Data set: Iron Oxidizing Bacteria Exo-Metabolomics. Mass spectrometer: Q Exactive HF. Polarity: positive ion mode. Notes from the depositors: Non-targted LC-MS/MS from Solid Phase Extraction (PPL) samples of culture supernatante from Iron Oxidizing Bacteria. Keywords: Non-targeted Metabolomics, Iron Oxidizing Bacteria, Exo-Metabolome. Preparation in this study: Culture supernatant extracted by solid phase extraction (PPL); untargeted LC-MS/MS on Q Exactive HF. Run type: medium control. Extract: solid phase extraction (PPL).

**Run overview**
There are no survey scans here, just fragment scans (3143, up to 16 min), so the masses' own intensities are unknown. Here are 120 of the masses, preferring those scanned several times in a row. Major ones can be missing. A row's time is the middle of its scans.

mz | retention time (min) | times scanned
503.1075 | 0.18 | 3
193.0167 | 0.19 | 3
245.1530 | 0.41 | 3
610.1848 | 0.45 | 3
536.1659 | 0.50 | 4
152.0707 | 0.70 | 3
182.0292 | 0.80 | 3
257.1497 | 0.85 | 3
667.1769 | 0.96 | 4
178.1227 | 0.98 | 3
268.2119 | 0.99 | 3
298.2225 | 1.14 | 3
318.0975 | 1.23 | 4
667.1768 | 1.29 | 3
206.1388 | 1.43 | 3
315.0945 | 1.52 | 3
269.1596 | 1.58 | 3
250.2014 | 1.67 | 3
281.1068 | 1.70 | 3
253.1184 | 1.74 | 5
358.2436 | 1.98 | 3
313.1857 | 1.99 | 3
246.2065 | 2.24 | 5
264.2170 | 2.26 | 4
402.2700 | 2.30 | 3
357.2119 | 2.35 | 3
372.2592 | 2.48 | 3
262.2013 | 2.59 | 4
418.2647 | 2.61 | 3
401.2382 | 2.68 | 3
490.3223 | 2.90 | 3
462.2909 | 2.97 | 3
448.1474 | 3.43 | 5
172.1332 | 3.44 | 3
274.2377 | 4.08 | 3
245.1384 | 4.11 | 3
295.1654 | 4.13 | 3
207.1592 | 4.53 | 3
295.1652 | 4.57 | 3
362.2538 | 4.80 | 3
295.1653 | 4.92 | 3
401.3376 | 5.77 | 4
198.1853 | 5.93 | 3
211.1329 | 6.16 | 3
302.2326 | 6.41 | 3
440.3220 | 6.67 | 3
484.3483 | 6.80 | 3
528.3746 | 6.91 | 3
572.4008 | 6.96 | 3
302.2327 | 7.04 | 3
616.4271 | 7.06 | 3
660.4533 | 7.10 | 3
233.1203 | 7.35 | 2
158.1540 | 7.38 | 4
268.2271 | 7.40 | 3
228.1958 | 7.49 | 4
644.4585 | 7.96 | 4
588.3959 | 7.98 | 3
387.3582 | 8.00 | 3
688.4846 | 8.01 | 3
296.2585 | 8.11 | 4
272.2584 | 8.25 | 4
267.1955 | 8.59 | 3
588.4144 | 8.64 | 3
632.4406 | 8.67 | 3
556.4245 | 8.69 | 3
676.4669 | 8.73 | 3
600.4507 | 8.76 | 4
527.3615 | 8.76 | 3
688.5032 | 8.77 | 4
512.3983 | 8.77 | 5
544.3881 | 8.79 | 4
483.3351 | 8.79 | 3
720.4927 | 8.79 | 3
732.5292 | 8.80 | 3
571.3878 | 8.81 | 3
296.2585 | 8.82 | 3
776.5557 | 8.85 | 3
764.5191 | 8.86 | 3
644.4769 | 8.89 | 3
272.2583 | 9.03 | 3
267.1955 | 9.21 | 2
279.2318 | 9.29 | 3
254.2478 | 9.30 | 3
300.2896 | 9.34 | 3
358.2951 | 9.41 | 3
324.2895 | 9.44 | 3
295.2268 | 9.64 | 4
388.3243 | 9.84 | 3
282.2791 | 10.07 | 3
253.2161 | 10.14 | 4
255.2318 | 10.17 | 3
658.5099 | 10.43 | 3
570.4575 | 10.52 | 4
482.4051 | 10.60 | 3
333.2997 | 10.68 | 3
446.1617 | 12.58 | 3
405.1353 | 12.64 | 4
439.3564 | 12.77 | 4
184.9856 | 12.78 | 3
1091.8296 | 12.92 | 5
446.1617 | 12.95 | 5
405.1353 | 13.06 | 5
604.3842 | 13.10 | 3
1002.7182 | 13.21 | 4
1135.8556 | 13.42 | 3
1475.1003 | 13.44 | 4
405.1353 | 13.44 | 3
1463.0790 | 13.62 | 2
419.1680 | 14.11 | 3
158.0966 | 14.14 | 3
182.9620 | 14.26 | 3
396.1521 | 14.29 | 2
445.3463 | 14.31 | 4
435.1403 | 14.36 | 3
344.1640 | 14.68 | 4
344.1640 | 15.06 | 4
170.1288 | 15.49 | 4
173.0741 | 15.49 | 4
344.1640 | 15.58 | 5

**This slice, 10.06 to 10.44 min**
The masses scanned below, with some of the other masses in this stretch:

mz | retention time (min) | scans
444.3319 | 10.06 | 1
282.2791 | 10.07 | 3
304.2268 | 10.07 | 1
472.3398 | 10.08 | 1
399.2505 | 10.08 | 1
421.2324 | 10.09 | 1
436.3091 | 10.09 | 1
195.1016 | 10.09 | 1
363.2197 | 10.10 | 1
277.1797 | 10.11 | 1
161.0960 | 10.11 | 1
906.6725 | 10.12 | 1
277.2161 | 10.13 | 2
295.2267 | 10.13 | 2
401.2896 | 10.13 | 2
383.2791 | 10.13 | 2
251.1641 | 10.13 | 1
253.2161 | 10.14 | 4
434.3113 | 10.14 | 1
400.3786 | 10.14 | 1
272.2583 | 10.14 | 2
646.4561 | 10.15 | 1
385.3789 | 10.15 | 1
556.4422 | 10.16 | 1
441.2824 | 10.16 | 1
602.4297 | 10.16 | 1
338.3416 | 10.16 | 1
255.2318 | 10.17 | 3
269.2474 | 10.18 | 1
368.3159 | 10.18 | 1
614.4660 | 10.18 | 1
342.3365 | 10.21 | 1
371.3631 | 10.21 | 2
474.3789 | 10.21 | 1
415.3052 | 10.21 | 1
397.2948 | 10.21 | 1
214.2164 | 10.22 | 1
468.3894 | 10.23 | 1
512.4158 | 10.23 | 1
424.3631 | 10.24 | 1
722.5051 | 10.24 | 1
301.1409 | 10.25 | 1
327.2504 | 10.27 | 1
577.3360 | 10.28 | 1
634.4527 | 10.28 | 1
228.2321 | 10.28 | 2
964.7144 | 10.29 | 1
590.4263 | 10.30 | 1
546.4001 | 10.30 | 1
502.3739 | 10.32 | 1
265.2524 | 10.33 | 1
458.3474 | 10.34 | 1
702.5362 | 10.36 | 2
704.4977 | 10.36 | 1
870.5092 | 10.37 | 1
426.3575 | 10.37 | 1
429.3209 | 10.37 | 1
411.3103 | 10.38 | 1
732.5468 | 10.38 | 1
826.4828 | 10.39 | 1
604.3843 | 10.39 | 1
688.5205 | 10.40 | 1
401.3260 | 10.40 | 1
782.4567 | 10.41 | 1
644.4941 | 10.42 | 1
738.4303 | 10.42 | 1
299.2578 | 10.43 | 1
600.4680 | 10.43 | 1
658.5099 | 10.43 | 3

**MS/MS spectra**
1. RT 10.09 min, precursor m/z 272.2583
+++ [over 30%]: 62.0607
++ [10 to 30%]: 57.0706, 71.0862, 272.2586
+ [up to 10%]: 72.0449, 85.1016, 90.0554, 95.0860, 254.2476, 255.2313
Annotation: Myristoyl Ethanolamide, C16H33NO2, [M+H]+, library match (level 2). SMILES CCCCCCCCCCCCCC(=O)NCCO Lipid shorthand: NAE 14:0. The spectrum does not place double bonds or branches.
Peaks:
- 272.2586: C16H34NO2+ (precursor)
- 95.0860: C7H11+
- 85.1016: C6H13+
- 71.0862: C5H11+
- 62.0607: C2H8NO+
- 57.0706: C4H9+

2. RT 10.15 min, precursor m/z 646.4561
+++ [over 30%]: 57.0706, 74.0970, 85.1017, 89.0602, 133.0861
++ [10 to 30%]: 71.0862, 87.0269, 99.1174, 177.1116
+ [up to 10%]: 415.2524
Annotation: Fragments with one fitting formula: 133.0861 C6H13O3+, 99.1174 C7H15+, 89.0602 C4H9O2+, 85.1017 C6H13+, 74.0970 C4H12N+, 71.0862 C5H11+.

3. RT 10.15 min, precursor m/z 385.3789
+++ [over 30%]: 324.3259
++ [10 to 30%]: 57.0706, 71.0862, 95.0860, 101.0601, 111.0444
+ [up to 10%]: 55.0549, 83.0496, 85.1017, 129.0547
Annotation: Fragments with one fitting formula: 129.0547 C6H9O3+, 111.0444 C6H7O2+, 101.0601 C5H9O2+, 95.0860 C7H11+, 85.1017 C6H13+, 83.0496 C5H7O+, 71.0862 C5H11+.

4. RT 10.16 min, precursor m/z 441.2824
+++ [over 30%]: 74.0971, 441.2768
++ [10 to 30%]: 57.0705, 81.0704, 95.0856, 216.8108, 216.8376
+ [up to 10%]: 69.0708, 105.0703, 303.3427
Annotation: Fragments with one fitting formula: 105.0703 C8H9+, 95.0856 C7H11+, 81.0704 C6H9+, 74.0971 C4H12N+, 57.0705 C4H9+.

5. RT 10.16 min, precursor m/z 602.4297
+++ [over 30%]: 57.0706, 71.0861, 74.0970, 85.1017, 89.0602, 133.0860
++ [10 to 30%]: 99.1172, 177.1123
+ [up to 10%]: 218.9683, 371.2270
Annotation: Fragments with one fitting formula: 133.0860 C6H13O3+, 99.1172 C7H15+, 89.0602 C4H9O2+, 85.1017 C6H13+, 74.0970 C4H12N+, 71.0861 C5H11+.

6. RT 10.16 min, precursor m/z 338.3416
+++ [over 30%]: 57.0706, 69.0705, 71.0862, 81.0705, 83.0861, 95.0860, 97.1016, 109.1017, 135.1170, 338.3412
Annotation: Ion C22H44NO+, likely [M+H]+ of C22H43NO; structure open.
Peaks:
- 338.3412: C22H44NO+ (precursor)
- 135.1170: C10H15+
- 109.1017: C8H13+
- 97.1016: C7H13+
- 95.0860: C7H11+
- 83.0861: C6H11+
- 81.0705: C6H9+
- 71.0862: C5H11+
- 69.0705: C5H9+
- 57.0706: C4H9+

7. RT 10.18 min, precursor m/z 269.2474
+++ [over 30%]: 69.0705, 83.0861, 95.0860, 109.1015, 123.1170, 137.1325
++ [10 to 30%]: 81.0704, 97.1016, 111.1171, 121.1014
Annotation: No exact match. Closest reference: FA 16:1 ([M+H]+ 255.2319), shifted by +14.0157 (+CH2). So [M+H]+ of C17H32O2. Probably one more CH2 (methylated form or homolog); the site is not known. Treat the relationship as a lead only.
Peaks:
- 137.1325: C10H17+
- 123.1170: C9H15+
- 121.1014: C9H13+
- 111.1171: C8H15+
- 109.1015: C8H13+
- 97.1016: C7H13+
- 95.0860: C7H11+
- 83.0861: C6H11+
- 81.0704: C6H9+
- 69.0705: C5H9+

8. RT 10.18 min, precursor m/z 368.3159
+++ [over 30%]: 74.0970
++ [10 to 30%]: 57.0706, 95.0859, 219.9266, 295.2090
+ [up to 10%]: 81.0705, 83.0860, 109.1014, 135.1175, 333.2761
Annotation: Ion C22H42NO3+, likely [M+H]+ of C22H41NO3; structure open.
Peaks:
- 135.1175: C10H15+
- 109.1014: C8H13+
- 95.0859: C7H11+
- 83.0860: C6H11+
- 81.0705: C6H9+
- 74.0970: C4H12N+
- 57.0706: C4H9+

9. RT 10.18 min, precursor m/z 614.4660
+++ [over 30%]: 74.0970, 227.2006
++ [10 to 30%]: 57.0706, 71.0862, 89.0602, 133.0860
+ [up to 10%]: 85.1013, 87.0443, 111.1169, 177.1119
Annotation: Fragments with one fitting formula: 133.0860 C6H13O3+, 89.0602 C4H9O2+, 74.0970 C4H12N+, 71.0862 C5H11+.

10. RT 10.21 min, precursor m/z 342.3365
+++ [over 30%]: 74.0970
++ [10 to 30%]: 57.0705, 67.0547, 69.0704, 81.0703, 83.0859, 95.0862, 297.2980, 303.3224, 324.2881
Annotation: Ion formula probably C21H44NO2+.
Peaks:
- 95.0862: C7H11+
- 83.0859: C6H11+
- 81.0703: C6H9+
- 74.0970: C4H12N+
- 69.0704: C5H9+
- 67.0547: C5H7+
- 57.0705: C4H9+

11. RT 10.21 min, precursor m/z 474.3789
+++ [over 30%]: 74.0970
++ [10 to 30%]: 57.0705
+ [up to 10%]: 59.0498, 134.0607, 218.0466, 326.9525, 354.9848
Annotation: Formula candidates: C26H52NO6+, score 0.78. Under C26H52NO6+: assigned ions: 74.0970 C4H12N+, 57.0705 C4H9+.

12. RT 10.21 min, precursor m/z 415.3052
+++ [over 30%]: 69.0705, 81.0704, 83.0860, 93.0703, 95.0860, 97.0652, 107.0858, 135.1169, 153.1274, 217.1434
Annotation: Ion formula probably C23H43O6+.
Peaks:
- 217.1434: C11H21O4+
- 153.1274: C10H17O+
- 135.1169: C10H15+
- 107.0858: C8H11+
- 97.0652: C6H9O+
- 95.0860: C7H11+
- 93.0703: C7H9+
- 83.0860: C6H11+
- 81.0704: C6H9+
- 69.0705: C5H9+

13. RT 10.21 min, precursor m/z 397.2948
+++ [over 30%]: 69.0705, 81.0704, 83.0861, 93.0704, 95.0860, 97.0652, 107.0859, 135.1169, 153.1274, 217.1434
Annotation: The ion is C23H41O5+.
Peaks:
- 217.1434: C11H21O4+
- 153.1274: C10H17O+
- 135.1169: C10H15+
- 107.0859: C8H11+
- 97.0652: C6H9O+
- 95.0860: C7H11+
- 93.0704: C7H9+
- 83.0861: C6H11+
- 81.0704: C6H9+
- 69.0705: C5H9+

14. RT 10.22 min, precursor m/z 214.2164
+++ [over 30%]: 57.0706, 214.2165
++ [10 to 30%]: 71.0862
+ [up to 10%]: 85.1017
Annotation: The ion is C13H28NO+.
Peaks:
- 214.2165: C13H28NO+ (precursor)
- 85.1017: C6H13+
- 71.0862: C5H11+
- 57.0706: C4H9+

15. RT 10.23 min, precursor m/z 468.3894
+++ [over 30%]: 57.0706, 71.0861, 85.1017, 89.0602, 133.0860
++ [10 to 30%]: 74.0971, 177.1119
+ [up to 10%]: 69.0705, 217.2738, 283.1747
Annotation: The ion is C24H54NO7+. Class: Organooxygen compounds.
Peaks:
- 85.1017: C6H13+
- 71.0861: C5H11+
- 69.0705: C5H9+
- 57.0706: C4H9+

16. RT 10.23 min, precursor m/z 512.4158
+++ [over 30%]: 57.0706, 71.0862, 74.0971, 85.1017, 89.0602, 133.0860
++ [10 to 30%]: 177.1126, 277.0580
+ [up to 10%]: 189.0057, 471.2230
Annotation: The ion is C26H58NO8+.
Peaks:
- 177.1126: C8H17O4+
- 133.0860: C6H13O3+
- 89.0602: C4H9O2+
- 85.1017: C6H13+
- 71.0862: C5H11+
- 57.0706: C4H9+

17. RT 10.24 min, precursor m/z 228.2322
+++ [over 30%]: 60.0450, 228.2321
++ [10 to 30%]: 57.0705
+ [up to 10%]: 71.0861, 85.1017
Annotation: Ion C14H30NO+, likely [M+H]+ of C14H29NO; structure open.
Peaks:
- 228.2321: C14H30NO+ (precursor)
- 85.1017: C6H13+
- 71.0861: C5H11+
- 60.0450: C2H6NO+
- 57.0705: C4H9+
Chance of each structure for C14H29NO [M+H]+:
- N-dodecylacetamide, CCCCCCCCCCCCNC(C)=O (0.48)
- not listed (0.52)

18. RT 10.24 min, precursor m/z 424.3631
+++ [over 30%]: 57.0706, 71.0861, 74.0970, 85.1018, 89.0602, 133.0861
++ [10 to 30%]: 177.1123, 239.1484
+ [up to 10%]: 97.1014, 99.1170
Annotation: The ion is C22H50NO6+.
Peaks:
- 99.1170: C7H15+
- 97.1014: C7H13+
- 85.1018: C6H13+
- 71.0861: C5H11+
- 57.0706: C4H9+

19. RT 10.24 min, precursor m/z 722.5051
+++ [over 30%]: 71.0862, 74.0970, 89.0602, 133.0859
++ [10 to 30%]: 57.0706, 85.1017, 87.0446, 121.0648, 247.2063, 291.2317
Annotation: The ion is C37H72NO12+.
Peaks:
- 247.2063: C17H27O+
- 133.0859: C6H13O3+
- 121.0648: C8H9O+
- 89.0602: C4H9O2+
- 87.0446: C4H7O2+
- 85.1017: C6H13+
- 71.0862: C5H11+
- 57.0706: C4H9+

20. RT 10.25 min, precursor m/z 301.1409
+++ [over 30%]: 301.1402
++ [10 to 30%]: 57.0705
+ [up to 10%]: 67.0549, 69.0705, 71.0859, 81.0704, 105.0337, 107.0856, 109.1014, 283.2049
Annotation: Fragments with one fitting formula: 109.1014 C8H13+, 107.0856 C8H11+, 81.0704 C6H9+, 71.0859 C5H11+, 69.0705 C5H9+, 67.0549 C5H7+, 57.0705 C4H9+.

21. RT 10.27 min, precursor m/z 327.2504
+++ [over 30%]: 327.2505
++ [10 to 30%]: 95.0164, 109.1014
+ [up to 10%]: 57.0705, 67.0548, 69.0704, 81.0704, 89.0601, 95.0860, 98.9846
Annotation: Fragments with one fitting formula: 109.1014 C8H13+, 95.0860 C7H11+, 89.0601 C4H9O2+, 81.0704 C6H9+, 69.0704 C5H9+, 67.0548 C5H7+, 57.0705 C4H9+.

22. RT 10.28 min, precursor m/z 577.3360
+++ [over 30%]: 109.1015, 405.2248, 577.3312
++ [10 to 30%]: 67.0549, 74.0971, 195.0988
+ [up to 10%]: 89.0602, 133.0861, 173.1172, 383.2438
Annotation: Fragments with one fitting formula: 109.1015 C8H13+, 89.0602 C4H9O2+, 74.0971 C4H12N+, 67.0549 C5H7+.

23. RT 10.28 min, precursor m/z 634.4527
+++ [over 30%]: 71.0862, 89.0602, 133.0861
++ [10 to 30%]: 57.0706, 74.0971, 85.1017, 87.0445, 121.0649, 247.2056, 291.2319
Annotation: The ion is C33H64NO10+.
Peaks:
- 291.2319: C19H31O2+
- 247.2056: C17H27O+
- 133.0861: C6H13O3+
- 121.0649: C8H9O+
- 89.0602: C4H9O2+
- 87.0445: C4H7O2+
- 85.1017: C6H13+
- 71.0862: C5H11+
- 57.0706: C4H9+

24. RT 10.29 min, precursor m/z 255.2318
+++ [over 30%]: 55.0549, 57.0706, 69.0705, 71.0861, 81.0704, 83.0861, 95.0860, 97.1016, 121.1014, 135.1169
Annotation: This mass peaks at the same time as that of scan 1, and together they fit one molecule, C16H33NO2, as [M+H]+ there and [M+H-NH3]+ here. The ion is then C16H31O2+.
Peaks:
- 135.1169: C10H15+
- 121.1014: C9H13+
- 97.1016: C7H13+
- 95.0860: C7H11+
- 83.0861: C6H11+
- 81.0704: C6H9+
- 71.0861: C5H11+
- 69.0705: C5H9+
- 57.0706: C4H9+
- 55.0549: C4H7+

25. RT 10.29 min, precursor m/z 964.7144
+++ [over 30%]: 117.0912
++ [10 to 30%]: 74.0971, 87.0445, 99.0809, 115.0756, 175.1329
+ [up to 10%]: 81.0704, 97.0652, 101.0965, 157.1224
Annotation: [M+NH4]+ of C48H98O17, probably CC(O)COC(C)COC(C)COC(C)COC(C)COC(C)COC(C)COC(C)COC(C)COC(C)COC(C)COC(C)COC(C)COC(C)COC(C)COC(C)CO. Class: Organooxygen compounds.
Peaks:
- 175.1329: C9H19O3+
- 157.1224: C9H17O2+
- 117.0912: C6H13O2+
- 115.0756: C6H11O2+
- 101.0965: C6H13O+
- 99.0809: C6H11O+
- 97.0652: C6H9O+
- 87.0445: C4H7O2+
- 81.0704: C6H9+
Chance of each structure for C48H98O17 [M+NH4]+:
- CC(O)COC(C)COC(C)COC(C)COC(C)COC(C)COC(C)COC(C)COC(C)COC(C)COC(C)COC(C)COC(C)COC(C)COC(C)COC(C)CO (0.74)
- not listed (0.26)

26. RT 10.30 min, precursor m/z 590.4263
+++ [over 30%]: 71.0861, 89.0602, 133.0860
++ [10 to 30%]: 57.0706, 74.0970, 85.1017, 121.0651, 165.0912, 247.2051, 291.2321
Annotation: The ion is C31H60NO9+.
Peaks:
- 291.2321: C19H31O2+
- 165.0912: C10H13O2+
- 121.0651: C8H9O+
- 85.1017: C6H13+
- 71.0861: C5H11+
- 57.0706: C4H9+

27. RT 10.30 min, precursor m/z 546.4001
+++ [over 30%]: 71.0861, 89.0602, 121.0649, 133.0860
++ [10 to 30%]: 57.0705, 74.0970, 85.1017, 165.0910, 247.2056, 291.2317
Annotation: The ion is C29H56NO8+. Class: Phenol ethers.
Peaks:
- 247.2056: C17H27O+
- 165.0910: C10H13O2+
- 121.0649: C8H9O+
- 85.1017: C6H13+
- 71.0861: C5H11+
- 57.0705: C4H9+

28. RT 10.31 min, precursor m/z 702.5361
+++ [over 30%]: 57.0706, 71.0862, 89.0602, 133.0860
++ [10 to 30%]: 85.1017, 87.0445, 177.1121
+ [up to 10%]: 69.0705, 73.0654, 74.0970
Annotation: Ion C35H76NO12+, likely [M+NH4]+ of C35H72O12; structure open.
Peaks:
- 177.1121: C8H17O4+
- 133.0860: C6H13O3+
- 89.0602: C4H9O2+
- 87.0445: C4H7O2+
- 85.1017: C6H13+
- 73.0654: C4H9O+
- 71.0862: C5H11+
- 69.0705: C5H9+
- 57.0706: C4H9+

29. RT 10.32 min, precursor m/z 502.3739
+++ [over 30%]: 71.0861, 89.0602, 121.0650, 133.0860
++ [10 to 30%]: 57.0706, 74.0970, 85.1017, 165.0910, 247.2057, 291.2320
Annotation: Ion C27H52NO7+, likely [M+NH4]+ of C27H48O7; structure open.
Peaks:
- 247.2057: C17H27O+
- 165.0910: C10H13O2+
- 121.0650: C8H9O+
- 85.1017: C6H13+
- 71.0861: C5H11+
- 57.0706: C4H9+
Chance of each structure for C27H48O7 [M+NH4]+:
- CCCCCCC(C)(C)c1ccc(OCCOCCOCCOCCOCCOCCO)cc1 (0.21)
- CCCCCCCCCc1ccc(OCCOCCOCCOCCOCCOCCO)cc1 (0.14)
- not listed (0.65)

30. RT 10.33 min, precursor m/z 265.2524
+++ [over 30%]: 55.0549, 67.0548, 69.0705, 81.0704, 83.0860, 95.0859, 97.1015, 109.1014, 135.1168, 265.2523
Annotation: Lipid FA 18:1 (C18H34O2, [M+H-H2O]+), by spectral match. Double-bond position and branching are not determined.
Peaks:
- 265.2523: C18H33O+ (precursor)
- 135.1168: C10H15+
- 109.1014: C8H13+
- 97.1015: C7H13+
- 95.0859: C7H11+
- 83.0860: C6H11+
- 81.0704: C6H9+
- 69.0705: C5H9+
- 67.0548: C5H7+
- 55.0549: C4H7+

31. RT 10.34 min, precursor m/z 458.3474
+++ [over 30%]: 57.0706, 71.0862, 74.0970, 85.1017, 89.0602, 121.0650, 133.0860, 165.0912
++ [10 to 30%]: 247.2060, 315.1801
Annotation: The ion is C25H48NO6+.
Peaks:
- 247.2060: C17H27O+
- 165.0912: C10H13O2+
- 121.0650: C8H9O+
- 85.1017: C6H13+
- 71.0862: C5H11+
- 57.0706: C4H9+

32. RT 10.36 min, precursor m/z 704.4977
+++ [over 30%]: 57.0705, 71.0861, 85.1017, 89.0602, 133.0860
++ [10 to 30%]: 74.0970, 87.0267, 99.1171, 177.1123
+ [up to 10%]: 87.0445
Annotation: Fragments with one fitting formula: 133.0860 C6H13O3+, 99.1171 C7H15+, 89.0602 C4H9O2+, 87.0445 C4H7O2+, 85.1017 C6H13+, 74.0970 C4H12N+, 71.0861 C5H11+, 57.0705 C4H9+.

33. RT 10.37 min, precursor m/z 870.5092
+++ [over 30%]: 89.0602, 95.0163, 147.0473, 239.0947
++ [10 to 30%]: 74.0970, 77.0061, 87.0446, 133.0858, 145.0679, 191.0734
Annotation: Fragments with one fitting formula: 89.0602 C4H9O2+, 87.0446 C4H7O2+, 74.0970 C4H12N+.

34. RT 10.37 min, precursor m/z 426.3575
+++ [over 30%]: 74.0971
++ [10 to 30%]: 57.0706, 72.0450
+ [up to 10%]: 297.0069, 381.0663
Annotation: Ion formula probably C25H48NO4+.
Peaks:
- 74.0971: C4H12N+
- 72.0450: C3H6NO+
- 57.0706: C4H9+

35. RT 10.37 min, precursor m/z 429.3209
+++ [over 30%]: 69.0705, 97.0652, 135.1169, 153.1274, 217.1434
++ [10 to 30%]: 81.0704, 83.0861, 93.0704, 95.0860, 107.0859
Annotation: Ion C24H45O6+, likely [M+H]+ of C24H44O6; structure open.
Peaks:
- 217.1434: C11H21O4+
- 153.1274: C10H17O+
- 135.1169: C10H15+
- 107.0859: C8H11+
- 97.0652: C6H9O+
- 95.0860: C7H11+
- 93.0704: C7H9+
- 83.0861: C6H11+
- 81.0704: C6H9+
- 69.0705: C5H9+
Chance of each structure for C24H44O6 [M+H]+:
- O=C(O)CCCCCCCCCCCCOC(=O)CCCCCCCCCC(=O)O (in silico) (0.10)
- not listed (0.90)

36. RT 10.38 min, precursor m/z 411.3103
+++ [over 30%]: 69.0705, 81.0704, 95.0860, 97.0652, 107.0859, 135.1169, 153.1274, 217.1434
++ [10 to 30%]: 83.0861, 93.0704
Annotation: Comes out with scan 35, and the two masses fit one molecule, C24H44O6, as [M+H]+ there and [M+H-H2O]+ here. That would make the ion C24H43O5+.
Peaks:
- 217.1434: C11H21O4+
- 153.1274: C10H17O+
- 135.1169: C10H15+
- 107.0859: C8H11+
- 97.0652: C6H9O+
- 95.0860: C7H11+
- 93.0704: C7H9+
- 83.0861: C6H11+
- 81.0704: C6H9+
- 69.0705: C5H9+

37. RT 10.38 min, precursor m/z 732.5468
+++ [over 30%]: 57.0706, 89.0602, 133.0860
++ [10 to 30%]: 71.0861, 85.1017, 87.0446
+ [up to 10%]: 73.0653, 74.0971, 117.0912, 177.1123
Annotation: Ion C36H78NO13+, likely [M+NH4]+ of C36H74O13; structure open.
Peaks:
- 177.1123: C8H17O4+
- 133.0860: C6H13O3+
- 117.0912: C6H13O2+
- 89.0602: C4H9O2+
- 87.0446: C4H7O2+
- 85.1017: C6H13+
- 73.0653: C4H9O+
- 71.0861: C5H11+
- 57.0706: C4H9+
Chance of each structure for C36H74O13 [M+NH4]+:
- CCCCCCCCCCCCOCCOCCOCCOCCOCCOCCOCCOCCOCCOCCOCCOCCO (0.46)
- not listed (0.54)

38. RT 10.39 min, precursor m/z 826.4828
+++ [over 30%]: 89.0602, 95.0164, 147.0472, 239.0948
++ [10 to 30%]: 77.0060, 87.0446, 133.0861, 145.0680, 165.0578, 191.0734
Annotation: Fragments with one fitting formula: 133.0861 C6H13O3+, 89.0602 C4H9O2+, 87.0446 C4H7O2+.

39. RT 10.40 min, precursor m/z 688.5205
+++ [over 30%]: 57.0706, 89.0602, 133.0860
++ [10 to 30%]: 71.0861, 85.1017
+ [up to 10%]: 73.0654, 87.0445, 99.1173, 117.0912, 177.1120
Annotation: Tentatively CCCCCCCCCCCCOCCOCCOCCOCCOCCOCCOCCOCCOCCOCCOCCO or a related isomer (C34H70O12, [M+NH4]+). Class: Organooxygen compounds.
Peaks:
- 177.1120: C8H17O4+
- 133.0860: C6H13O3+
- 117.0912: C6H13O2+
- 89.0602: C4H9O2+
- 87.0445: C4H7O2+
- 85.1017: C6H13+
- 73.0654: C4H9O+
- 71.0861: C5H11+
- 57.0706: C4H9+

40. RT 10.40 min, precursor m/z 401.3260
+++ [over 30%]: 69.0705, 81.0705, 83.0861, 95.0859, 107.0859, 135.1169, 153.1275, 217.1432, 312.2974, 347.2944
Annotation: The ion is C23H45O5+.
Peaks:
- 217.1432: C11H21O4+
- 153.1275: C10H17O+
- 135.1169: C10H15+
- 107.0859: C8H11+
- 95.0859: C7H11+
- 83.0861: C6H11+
- 81.0705: C6H9+
- 69.0705: C5H9+

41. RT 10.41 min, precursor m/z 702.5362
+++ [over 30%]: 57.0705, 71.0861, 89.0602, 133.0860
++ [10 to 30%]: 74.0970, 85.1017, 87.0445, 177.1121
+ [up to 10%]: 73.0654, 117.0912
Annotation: Ion C35H76NO12+, likely [M+NH4]+ of C35H72O12; structure open. Class: Organooxygen compounds.
Peaks:
- 177.1121: C8H17O4+
- 133.0860: C6H13O3+
- 117.0912: C6H13O2+
- 89.0602: C4H9O2+
- 87.0445: C4H7O2+
- 85.1017: C6H13+
- 73.0654: C4H9O+
- 71.0861: C5H11+
- 57.0705: C4H9+

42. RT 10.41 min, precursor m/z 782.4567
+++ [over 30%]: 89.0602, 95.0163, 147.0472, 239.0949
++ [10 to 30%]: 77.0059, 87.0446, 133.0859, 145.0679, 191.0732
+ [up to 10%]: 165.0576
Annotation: Fragments with one fitting formula: 133.0859 C6H13O3+, 89.0602 C4H9O2+, 87.0446 C4H7O2+.

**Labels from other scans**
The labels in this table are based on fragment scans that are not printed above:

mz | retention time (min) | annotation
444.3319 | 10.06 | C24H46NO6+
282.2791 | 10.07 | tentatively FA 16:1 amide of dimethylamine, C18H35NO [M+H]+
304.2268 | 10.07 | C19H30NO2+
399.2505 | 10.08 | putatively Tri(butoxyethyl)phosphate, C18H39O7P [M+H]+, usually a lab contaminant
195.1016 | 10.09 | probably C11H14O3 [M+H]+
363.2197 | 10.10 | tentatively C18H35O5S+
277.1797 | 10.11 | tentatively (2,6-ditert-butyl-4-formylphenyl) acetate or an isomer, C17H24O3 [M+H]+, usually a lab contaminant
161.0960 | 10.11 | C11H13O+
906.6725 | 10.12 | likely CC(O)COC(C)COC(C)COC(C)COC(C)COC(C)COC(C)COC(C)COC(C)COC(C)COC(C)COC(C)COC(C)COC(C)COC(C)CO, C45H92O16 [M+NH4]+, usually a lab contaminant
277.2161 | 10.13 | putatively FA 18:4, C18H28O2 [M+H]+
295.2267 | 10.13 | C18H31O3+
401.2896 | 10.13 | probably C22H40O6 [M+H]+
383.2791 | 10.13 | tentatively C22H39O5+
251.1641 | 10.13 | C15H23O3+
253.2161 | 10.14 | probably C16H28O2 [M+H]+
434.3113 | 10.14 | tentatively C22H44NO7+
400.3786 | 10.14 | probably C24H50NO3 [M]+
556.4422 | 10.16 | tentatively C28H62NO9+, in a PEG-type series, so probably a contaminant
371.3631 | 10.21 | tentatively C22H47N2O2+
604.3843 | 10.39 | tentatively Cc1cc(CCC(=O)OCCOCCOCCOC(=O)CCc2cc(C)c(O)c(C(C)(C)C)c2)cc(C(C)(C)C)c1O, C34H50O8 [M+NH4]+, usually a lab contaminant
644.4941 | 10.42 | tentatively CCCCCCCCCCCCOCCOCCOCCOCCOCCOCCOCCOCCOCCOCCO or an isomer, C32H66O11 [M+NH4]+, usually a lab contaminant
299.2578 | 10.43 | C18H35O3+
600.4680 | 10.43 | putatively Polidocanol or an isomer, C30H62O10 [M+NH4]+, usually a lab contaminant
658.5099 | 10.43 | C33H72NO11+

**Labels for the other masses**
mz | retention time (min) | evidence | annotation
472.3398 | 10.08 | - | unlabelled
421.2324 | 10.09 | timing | probably [M+Na]+ of the molecule that gives 399.2505 (putatively Tri(butoxyethyl)phosphate), usually a lab contaminant
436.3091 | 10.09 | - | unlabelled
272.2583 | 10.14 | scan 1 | putatively Myristoyl Ethanolamide or an isomer, C16H33NO2 [M+H]+
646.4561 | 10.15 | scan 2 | unlabelled
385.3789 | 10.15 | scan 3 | unlabelled
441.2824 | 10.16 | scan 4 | unlabelled
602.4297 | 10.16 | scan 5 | unlabelled
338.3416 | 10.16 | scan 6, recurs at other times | probably C22H43NO [M+H]+ (perhaps background, or a peak's tail)
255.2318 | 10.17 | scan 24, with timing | probably [M+H-NH3]+ of the molecule that gives 272.2583 (putatively Myristoyl Ethanolamide or an isomer)
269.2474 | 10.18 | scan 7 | probably C17H32O2 [M+H]+
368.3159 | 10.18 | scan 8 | probably C22H41NO3 [M+H]+
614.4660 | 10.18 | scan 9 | unlabelled
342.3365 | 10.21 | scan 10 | tentatively C21H44NO2+
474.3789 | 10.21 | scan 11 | unlabelled
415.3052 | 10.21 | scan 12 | tentatively C23H43O6+
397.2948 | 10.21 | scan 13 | C23H41O5+
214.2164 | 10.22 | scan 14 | C13H28NO+
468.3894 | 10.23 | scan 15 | C24H54NO7+, in a PEG-type series, so probably a contaminant
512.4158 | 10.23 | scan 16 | C26H58NO8+, in a PEG-type series, so probably a contaminant
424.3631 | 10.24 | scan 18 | C22H50NO6+, in a PEG-type series, so probably a contaminant
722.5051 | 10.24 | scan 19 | C37H72NO12+
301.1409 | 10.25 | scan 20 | unlabelled
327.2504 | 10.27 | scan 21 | unlabelled
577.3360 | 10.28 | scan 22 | unlabelled
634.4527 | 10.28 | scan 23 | C33H64NO10+, in a PEG-type series, so probably a contaminant
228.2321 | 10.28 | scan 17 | probably C14H29NO [M+H]+
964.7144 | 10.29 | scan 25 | likely CC(O)COC(C)COC(C)COC(C)COC(C)COC(C)COC(C)COC(C)COC(C)COC(C)COC(C)COC(C)COC(C)COC(C)COC(C)COC(C)CO, C48H98O17 [M+NH4]+, usually a lab contaminant
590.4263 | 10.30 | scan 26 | C31H60NO9+, in a PEG-type series, so probably a contaminant
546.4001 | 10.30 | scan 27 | C29H56NO8+, in a PEG-type series, so probably a contaminant
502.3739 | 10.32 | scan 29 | probably C27H48O7 [M+NH4]+, in a PEG-type series, so probably a contaminant
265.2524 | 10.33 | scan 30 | putatively FA 18:1, C18H34O2 [M+H-H2O]+
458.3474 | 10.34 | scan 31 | C25H48NO6+, in a PEG-type series, so probably a contaminant
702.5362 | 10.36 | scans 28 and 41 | probably C35H72O12 [M+NH4]+
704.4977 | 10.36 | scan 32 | unlabelled
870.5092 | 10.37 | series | likely a PEG-type polymer or detergent, in a series 44.026 Da apart in neutral mass
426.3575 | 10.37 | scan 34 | tentatively C25H48NO4+
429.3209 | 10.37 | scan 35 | probably C24H44O6 [M+H]+
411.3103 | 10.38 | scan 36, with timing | probably [M+H-H2O]+ of the molecule that gives 429.3209 (C24H44O6)
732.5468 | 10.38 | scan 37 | probably C36H74O13 [M+NH4]+
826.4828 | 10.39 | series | likely a PEG-type polymer or detergent, in a series 44.026 Da apart in neutral mass
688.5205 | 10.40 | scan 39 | tentatively CCCCCCCCCCCCOCCOCCOCCOCCOCCOCCOCCOCCOCCOCCOCCO or an isomer, C34H70O12 [M+NH4]+, usually a lab contaminant
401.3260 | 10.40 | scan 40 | C23H45O5+
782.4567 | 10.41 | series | likely a PEG-type polymer or detergent, in a series 44.026 Da apart in neutral mass
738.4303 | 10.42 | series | likely a PEG-type polymer or detergent, in a series 44.026 Da apart in neutral mass

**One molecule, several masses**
- At 10.08 min, 2 masses probably come from one molecule, putatively Tri(butoxyethyl)phosphate (C18H39O7P), usually a lab contaminant: 399.2505 [M+H]+ and 421.2324 [M+Na]+.
- At 10.14 min, 2 masses probably come from one molecule, putatively Myristoyl Ethanolamide or an isomer (C16H33NO2): 272.2583 [M+H]+ and 255.2318 [M+H-NH3]+.
- At 10.37 min, 2 masses probably come from one molecule, C24H44O6: 429.3209 [M+H]+ and 411.3103 [M+H-H2O]+.